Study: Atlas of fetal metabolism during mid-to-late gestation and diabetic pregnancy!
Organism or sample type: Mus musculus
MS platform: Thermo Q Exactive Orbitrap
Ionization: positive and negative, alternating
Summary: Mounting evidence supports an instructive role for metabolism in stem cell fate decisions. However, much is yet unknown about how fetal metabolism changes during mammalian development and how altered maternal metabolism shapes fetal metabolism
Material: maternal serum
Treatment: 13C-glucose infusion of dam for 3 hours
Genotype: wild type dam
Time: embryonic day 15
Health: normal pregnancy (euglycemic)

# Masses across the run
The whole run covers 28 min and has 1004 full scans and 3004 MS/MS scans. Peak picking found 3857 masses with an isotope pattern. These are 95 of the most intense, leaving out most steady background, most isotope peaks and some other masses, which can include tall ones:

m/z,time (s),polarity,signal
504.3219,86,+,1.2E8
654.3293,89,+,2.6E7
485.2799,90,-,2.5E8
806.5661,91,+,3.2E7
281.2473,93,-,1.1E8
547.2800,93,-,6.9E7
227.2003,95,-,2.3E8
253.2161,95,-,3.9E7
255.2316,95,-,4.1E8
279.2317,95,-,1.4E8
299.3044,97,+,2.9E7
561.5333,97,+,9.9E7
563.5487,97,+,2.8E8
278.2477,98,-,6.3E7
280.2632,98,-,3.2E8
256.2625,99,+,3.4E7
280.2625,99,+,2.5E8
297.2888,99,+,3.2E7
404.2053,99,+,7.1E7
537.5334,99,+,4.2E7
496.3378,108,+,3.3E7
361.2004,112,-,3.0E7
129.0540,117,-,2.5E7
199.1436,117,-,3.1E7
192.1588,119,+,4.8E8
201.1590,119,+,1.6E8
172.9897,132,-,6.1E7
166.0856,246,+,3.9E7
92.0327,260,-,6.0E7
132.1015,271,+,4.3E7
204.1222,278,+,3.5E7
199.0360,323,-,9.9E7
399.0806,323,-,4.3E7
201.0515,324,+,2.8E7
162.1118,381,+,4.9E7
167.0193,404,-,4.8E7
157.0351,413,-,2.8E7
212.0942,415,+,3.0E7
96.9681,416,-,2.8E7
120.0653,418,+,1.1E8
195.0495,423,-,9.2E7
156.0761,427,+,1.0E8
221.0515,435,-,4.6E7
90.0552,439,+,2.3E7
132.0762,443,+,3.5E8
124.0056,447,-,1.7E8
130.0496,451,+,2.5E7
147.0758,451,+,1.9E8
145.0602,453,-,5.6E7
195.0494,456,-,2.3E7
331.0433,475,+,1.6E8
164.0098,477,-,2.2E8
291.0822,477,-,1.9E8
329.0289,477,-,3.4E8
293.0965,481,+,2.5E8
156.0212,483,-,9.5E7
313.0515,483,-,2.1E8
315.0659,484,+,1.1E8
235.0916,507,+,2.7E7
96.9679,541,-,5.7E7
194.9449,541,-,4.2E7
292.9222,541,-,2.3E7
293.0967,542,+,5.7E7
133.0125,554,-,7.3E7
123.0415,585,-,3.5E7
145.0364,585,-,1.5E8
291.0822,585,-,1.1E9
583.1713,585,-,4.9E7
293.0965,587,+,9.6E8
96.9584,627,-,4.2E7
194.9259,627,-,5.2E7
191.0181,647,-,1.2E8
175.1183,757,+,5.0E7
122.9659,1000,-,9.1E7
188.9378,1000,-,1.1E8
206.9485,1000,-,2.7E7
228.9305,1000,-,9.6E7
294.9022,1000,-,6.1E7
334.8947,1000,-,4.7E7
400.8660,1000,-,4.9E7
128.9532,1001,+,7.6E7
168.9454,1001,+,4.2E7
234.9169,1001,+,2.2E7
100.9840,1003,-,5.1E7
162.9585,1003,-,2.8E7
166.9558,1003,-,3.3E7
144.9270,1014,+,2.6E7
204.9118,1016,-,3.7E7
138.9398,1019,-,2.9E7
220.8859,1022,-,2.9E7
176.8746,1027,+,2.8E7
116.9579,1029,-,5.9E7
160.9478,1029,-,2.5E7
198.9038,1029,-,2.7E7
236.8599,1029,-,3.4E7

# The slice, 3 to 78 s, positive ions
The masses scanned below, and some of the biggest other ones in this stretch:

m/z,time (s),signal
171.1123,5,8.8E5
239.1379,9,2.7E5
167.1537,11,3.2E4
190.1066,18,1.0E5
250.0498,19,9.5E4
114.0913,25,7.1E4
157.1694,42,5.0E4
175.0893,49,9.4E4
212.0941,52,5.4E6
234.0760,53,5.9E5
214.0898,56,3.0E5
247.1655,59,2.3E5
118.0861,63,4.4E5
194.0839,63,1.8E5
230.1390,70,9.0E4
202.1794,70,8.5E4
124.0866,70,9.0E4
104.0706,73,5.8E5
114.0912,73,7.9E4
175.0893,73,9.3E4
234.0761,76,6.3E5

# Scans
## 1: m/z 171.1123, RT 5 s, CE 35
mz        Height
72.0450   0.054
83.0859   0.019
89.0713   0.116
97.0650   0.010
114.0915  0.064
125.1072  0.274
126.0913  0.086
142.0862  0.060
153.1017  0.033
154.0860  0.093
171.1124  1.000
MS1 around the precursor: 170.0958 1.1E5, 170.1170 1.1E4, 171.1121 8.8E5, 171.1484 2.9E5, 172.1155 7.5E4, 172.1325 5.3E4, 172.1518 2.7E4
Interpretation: Ion formula C8H15N2O2+; adduct and structure open.
Chance of each structure for C8H14N2O2 [M+H]+:
- 1,5-diazecane-2,6-dione, O=C1CCCCNC(=O)CCN1 0.10
- other 0.90
Peak formulas, by exact mass:
- 72.0450 C3H6NO+ (C5H9NO lost)
- 83.0859 C6H11+ (C2H4N2O2 lost)
- 89.0713 C3H9N2O+ (C5H6O lost)
- 114.0915 C6H12NO+ (C2H3NO lost)
- 125.1072 C7H13N2+ (CH2O2 lost)
- 126.0913 C7H12NO+ (CH3NO lost)
- 142.0862 C7H12NO2+ (CH3N lost)
- 153.1017 C8H13N2O+ (H2O lost)
- 154.0860 C8H12NO2+ (NH3 lost)
- 171.1124 C8H15N2O2+ (precursor)

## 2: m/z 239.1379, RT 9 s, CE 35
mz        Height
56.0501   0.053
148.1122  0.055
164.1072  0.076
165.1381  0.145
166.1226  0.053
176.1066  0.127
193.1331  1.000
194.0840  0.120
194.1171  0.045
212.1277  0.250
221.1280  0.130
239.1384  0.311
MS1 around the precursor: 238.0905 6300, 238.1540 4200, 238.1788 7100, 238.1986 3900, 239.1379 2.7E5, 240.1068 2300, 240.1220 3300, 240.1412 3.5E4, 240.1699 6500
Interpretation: Ion formula C12H19N2O3+; adduct and structure open. Class: Carboxylic acids and derivatives.
Peak formulas, by exact mass:
- 56.0501 C3H6N+
- 148.1122 C10H14N+ (C2H5NO3 lost)
- 164.1072 C10H14NO+ (C2H5NO2 lost)
- 165.1381 C10H17N2+ (C2H2O3 lost)
- 166.1226 C10H16NO+ (C2H3NO2 lost)
- 176.1066 C11H14NO+ (CH5NO2 lost)
- 193.1331 C11H17N2O+ (CH2O2 lost)
- 194.1171 C11H16NO2+ (CH3NO lost)
- 212.1277 C11H18NO3+ (HCN lost)
- 221.1280 C12H17N2O2+ (H2O lost)
- 239.1384 C12H19N2O3+ (precursor)

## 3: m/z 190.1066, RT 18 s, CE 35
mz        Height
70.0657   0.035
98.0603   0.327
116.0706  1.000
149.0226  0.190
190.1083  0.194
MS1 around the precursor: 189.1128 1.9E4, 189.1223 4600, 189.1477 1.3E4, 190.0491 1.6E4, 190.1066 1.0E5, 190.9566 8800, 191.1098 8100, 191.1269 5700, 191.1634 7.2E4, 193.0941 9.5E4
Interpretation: Ion formula C8H16NO4+; adduct and structure open. Class: Carboxylic acids and derivatives.
Peak formulas, by exact mass:
- 98.0603 C5H8NO+ (C3H8O3 lost)
- 116.0706 C5H10NO2+ (C3H6O2 lost)
- 190.1083 C8H16NO4+ (precursor)

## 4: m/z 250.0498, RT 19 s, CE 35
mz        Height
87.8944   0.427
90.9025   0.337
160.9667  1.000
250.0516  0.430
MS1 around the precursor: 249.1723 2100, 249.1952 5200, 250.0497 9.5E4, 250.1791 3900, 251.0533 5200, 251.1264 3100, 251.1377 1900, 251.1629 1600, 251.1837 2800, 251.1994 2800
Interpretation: Ion formula C7H17KNO4S+; adduct and structure open. Another ion of the same compound would help confirm this.
Peak formulas, by exact mass:
- 160.9667 C3H6KO3S+ (C4H11NO lost)
- 250.0516 C7H17KNO4S+ (precursor)

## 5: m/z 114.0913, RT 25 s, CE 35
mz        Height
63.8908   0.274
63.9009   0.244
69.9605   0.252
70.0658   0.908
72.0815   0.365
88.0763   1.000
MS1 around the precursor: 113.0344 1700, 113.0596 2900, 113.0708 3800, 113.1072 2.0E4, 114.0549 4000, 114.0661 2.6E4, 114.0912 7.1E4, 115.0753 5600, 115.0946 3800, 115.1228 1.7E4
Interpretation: Ion formula C6H12NO+; adduct and structure open.
Peak formulas, by exact mass:
- 70.0658 C4H8N+ (C2H4O lost)
- 72.0815 C4H10N+ (C2H2O lost)
- 88.0763 C4H10NO+ (C2H2 lost)

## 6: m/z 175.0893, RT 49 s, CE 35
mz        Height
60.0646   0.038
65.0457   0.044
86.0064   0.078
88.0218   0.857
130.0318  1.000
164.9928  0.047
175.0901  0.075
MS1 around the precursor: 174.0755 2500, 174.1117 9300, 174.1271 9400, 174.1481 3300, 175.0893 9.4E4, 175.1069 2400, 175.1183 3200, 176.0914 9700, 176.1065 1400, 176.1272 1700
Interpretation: [M+H]+ of C7H14N2OS; best candidate, uncertain: N,N-dimethylmorpholine-4-carbothioamide, CN(C)C(=S)N1CCOCC1.
Chance of each structure for C7H14N2OS [M+H]+:
- N,N-dimethylmorpholine-4-carbothioamide, CN(C)C(=S)N1CCOCC1 0.59
- other 0.41
Peak formulas, by exact mass:
- 86.0064 C3H4NS+ (C4H11NO lost)
- 88.0218 C3H6NS+ (C4H9NO lost)
- 130.0318 C5H8NOS+ (C2H7N lost)
- 175.0901 C7H15N2OS+ (precursor)

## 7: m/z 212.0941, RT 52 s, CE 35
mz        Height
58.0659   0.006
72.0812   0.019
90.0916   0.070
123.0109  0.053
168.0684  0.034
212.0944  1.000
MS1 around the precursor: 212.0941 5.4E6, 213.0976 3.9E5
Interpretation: Ion formula C7H18NO4S+; adduct and structure open. Class: Organic sulfonic acids and derivatives.
Peak formulas, by exact mass:
- 58.0659 C3H8N+
- 72.0812 C4H10N+
- 90.0916 C4H12NO+
- 123.0109 C3H7O3S+ (C4H11NO lost)
- 168.0684 C5H14NO3S+ (C2H4O lost)
- 212.0944 C7H18NO4S+ (precursor)

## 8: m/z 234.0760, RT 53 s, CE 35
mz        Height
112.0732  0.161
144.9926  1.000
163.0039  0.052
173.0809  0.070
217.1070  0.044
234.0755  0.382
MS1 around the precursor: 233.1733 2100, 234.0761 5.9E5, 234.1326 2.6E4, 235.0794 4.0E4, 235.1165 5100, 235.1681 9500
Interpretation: [M+Na]+ of C7H17NO4S; best candidate, uncertain: C[N+](C)(CCO)CCCS(=O)(=O)[O-]. Class: Organic sulfonic acids and derivatives.
Chance of each structure for C7H17NO4S [M+Na]+:
- C[N+](C)(CCO)CCCS(=O)(=O)[O-] 0.59
- other 0.41
Peak formulas, by exact mass:
- 112.0732 C4H11NNaO+
- 144.9926 C3H6NaO3S+ (C4H11NO lost)
- 163.0039 C3H8NaO4S+ (C4H9N lost)
- 234.0755 C7H17NNaO4S+ (precursor)

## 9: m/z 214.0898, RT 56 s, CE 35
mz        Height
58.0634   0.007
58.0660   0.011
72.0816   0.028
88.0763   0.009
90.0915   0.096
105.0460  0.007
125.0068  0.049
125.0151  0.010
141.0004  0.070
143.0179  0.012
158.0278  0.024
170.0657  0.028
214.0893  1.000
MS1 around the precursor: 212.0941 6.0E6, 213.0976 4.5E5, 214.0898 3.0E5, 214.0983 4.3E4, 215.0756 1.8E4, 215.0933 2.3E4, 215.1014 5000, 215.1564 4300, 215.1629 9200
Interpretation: Tentative composition C7H18NO4S+. What was isolated is the M+2 isotope of that ion.

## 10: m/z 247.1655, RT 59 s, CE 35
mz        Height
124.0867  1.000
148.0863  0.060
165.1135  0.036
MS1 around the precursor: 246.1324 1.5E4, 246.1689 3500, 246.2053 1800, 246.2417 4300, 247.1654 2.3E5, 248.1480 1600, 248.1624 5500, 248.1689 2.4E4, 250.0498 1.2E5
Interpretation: Tentative composition C12H19N6+.
Peak formulas, by exact mass:
- 124.0867 C6H10N3+
- 148.0863 C8H10N3+ (C4H9N3 lost)

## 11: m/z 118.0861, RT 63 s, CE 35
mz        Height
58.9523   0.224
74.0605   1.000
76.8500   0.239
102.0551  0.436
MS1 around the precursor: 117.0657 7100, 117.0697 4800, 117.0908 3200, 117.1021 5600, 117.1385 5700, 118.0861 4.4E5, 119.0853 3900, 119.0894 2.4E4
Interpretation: Ion formula C5H12NO2+; adduct and structure open.
Peak formulas, by exact mass:
- 74.0605 C3H8NO+ (C2H4O lost)
- 102.0551 C4H8NO2+ (CH4 lost)

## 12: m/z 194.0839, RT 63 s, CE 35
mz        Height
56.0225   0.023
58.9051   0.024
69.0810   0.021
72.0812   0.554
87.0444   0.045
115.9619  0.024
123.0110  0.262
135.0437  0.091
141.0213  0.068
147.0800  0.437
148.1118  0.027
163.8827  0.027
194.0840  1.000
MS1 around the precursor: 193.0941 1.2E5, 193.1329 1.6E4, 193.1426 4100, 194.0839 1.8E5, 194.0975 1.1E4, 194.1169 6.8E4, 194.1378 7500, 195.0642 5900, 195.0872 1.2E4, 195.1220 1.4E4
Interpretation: Likely formula C7H17NO4S ([M+H-H2O]+, ion C7H16NO3S+). A better scan would help confirm this.
Chance of each structure for C7H17NO4S [M+H-H2O]+:
- 3-[2-hydroxypropyl(methyl)amino]propane-1-sulfonic acid, CC(O)CN(C)CCCS(=O)(=O)O 0.32
- other 0.68
Peak formulas, by exact mass:
- 72.0812 C4H10N+
- 87.0444 C4H7O2+
- 123.0110 C3H7O3S+ (C4H9N lost)
- 194.0840 C7H16NO3S+ (precursor)

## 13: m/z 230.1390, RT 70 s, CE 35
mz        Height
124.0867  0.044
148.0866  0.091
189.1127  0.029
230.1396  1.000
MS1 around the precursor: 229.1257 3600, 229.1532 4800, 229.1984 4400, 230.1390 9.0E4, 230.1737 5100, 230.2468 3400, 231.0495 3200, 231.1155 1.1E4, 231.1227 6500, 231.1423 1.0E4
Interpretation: Tentative composition C12H16N5+.
Peak formulas, by exact mass:
- 124.0867 C6H10N3+
- 148.0866 C8H10N3+ (C4H6N2 lost)
- 189.1127 C10H13N4+ (C2H3N lost)
- 230.1396 C12H16N5+ (precursor)

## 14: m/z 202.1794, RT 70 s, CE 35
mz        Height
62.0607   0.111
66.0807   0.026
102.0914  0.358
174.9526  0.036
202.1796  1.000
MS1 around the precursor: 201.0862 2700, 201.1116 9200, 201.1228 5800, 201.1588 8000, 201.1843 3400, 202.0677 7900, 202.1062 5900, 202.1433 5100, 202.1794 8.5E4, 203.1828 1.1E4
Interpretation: Likely 4-Hydroxy-1-(2-hydroxyethyl)-2,2,6,6-tetramethylpiperidine, CC1(C)CC(O)CC(C)(C)N1CCO (C11H23NO2, [M+H]+).
Chance of each structure for C11H23NO2 [M+H]+:
- 4-Hydroxy-1-(2-hydroxyethyl)-2,2,6,6-tetramethylpiperidine, CC1(C)CC(O)CC(C)(C)N1CCO 0.77
- 1-(methoxymethyl)-2,2,6,6-tetramethylpiperidin-4-ol, COCN1C(C)(C)CC(O)CC1(C)C 0.03
- other 0.20
Peak formulas, by exact mass:
- 62.0607 C2H8NO+
- 102.0914 C5H12NO+
- 202.1796 C11H24NO2+ (precursor)

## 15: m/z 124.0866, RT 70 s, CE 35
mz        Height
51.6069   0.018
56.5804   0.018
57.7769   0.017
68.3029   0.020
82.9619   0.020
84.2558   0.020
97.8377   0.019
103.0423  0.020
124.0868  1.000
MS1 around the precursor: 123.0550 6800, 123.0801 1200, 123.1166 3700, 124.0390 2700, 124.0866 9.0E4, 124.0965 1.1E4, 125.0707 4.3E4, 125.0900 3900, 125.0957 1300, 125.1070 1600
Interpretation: Ion formula C6H10N3+; adduct and structure open. A better scan would help confirm this.

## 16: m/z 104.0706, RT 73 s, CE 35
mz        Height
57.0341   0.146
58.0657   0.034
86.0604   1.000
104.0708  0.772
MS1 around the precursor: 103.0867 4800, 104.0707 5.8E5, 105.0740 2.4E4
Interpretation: Tentatively 3-aminoisobutanoic acid, CC(CN)C(=O)O or a related isomer (C4H9NO2, [M+H]+).
Chance of each structure for C4H9NO2 [M+H]+:
- 3-aminoisobutanoic acid, CC(CN)C(=O)O 0.40
- other 0.60
Peak formulas, by exact mass:
- 57.0341 C3H5O+ (CH5NO lost)
- 86.0604 C4H8NO+ (H2O lost)
- 104.0708 C4H10NO2+ (precursor)

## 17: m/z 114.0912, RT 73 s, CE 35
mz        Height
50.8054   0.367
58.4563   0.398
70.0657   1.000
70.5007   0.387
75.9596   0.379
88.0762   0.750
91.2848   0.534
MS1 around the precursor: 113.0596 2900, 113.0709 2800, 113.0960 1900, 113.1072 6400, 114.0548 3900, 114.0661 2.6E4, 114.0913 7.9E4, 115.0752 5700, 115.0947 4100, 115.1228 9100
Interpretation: Likely formula C6H11NO ([M+H]+, ion C6H12NO+). Some main peaks are unassigned, so the spectrum may be mixed.

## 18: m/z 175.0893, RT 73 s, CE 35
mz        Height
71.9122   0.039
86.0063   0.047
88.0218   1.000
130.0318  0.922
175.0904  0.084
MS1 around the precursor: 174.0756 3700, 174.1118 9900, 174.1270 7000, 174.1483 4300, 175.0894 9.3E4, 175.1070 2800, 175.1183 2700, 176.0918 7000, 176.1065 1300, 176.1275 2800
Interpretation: [M+H]+ of C7H14N2OS; best candidate, uncertain: N,N-dimethylmorpholine-4-carbothioamide, CN(C)C(=S)N1CCOCC1.
Chance of each structure for C7H14N2OS [M+H]+:
- N,N-dimethylmorpholine-4-carbothioamide, CN(C)C(=S)N1CCOCC1 0.59
- other 0.41
Peak formulas, by exact mass:
- 86.0063 C3H4NS+ (C4H11NO lost)
- 88.0218 C3H6NS+ (C4H9NO lost)
- 130.0318 C5H8NOS+ (C2H7N lost)
- 175.0904 C7H15N2OS+ (precursor)

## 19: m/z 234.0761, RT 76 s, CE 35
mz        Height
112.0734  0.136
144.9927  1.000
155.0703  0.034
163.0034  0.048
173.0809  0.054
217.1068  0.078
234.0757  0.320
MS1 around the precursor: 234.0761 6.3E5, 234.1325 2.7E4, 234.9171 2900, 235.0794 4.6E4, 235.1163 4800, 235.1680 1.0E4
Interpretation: [M+Na]+ of C7H17NO4S; best candidate, uncertain: C[N+](C)(CCO)CCCS(=O)(=O)[O-]. Class: Organic sulfonic acids and derivatives.
Chance of each structure for C7H17NO4S [M+Na]+:
- C[N+](C)(CCO)CCCS(=O)(=O)[O-] 0.59
- other 0.41
Peak formulas, by exact mass:
- 112.0734 C4H11NNaO+
- 144.9927 C3H6NaO3S+ (C4H11NO lost)
- 163.0034 C3H8NaO4S+ (C4H9N lost)
- 234.0757 C7H17NNaO4S+ (precursor)

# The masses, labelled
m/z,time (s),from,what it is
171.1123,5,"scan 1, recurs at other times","C8H15N2O2+ (perhaps background, or a peak's tail)"
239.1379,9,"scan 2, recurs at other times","C12H19N2O3+ (perhaps background, or a peak's tail)"
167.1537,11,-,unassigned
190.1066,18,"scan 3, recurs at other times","C8H16NO4+ (perhaps background, or a peak's tail)"
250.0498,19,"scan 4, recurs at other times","probably C7H17KNO4S+ (perhaps background, or a peak's tail)"
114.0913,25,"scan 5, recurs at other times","C6H12NO+ (perhaps background, or a peak's tail)"
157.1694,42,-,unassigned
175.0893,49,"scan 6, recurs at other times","tentatively N,N-dimethylmorpholine-4-carbothioamide, C7H14N2OS [M+H]+ (perhaps background, or a peak's tail)"
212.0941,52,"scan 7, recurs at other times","C7H18NO4S+ (perhaps background, or a peak's tail)"
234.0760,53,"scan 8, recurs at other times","tentatively C[N+](C)(CCO)CCCS(=O)(=O)[O-], C7H17NO4S [M+Na]+, usually a lab contaminant (perhaps background, or a peak's tail)"
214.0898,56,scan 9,perhaps an isotope peak of C7H18NO4S+
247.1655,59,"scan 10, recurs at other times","tentatively C12H19N6+ (perhaps background, or a peak's tail)"
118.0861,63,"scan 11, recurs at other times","C5H12NO2+ (perhaps background, or a peak's tail)"
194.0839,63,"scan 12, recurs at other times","probably C7H17NO4S [M+H-H2O]+ (perhaps background, or a peak's tail)"
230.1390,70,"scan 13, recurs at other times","tentatively C12H16N5+ (perhaps background, or a peak's tail)"
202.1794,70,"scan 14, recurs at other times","likely 4-Hydroxy-1-(2-hydroxyethyl)-2,2,6,6-tetramethylpiperidine, C11H23NO2 [M+H]+, usually a lab contaminant (perhaps background, or a peak's tail)"
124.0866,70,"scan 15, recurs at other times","probably C6H10N3+ (perhaps background, or a peak's tail)"
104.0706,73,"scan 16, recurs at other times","tentatively 3-aminoisobutanoic acid or an isomer, C4H9NO2 [M+H]+ (perhaps background, or a peak's tail)"
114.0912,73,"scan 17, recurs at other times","probably C6H11NO [M+H]+ (the spectrum may be mixed) (perhaps background, or a peak's tail)"
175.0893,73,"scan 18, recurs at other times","tentatively N,N-dimethylmorpholine-4-carbothioamide, C7H14N2OS [M+H]+ (perhaps background, or a peak's tail)"
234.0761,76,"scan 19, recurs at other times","tentatively C[N+](C)(CCO)CCCS(=O)(=O)[O-], C7H17NO4S [M+Na]+, usually a lab contaminant (perhaps background, or a peak's tail)"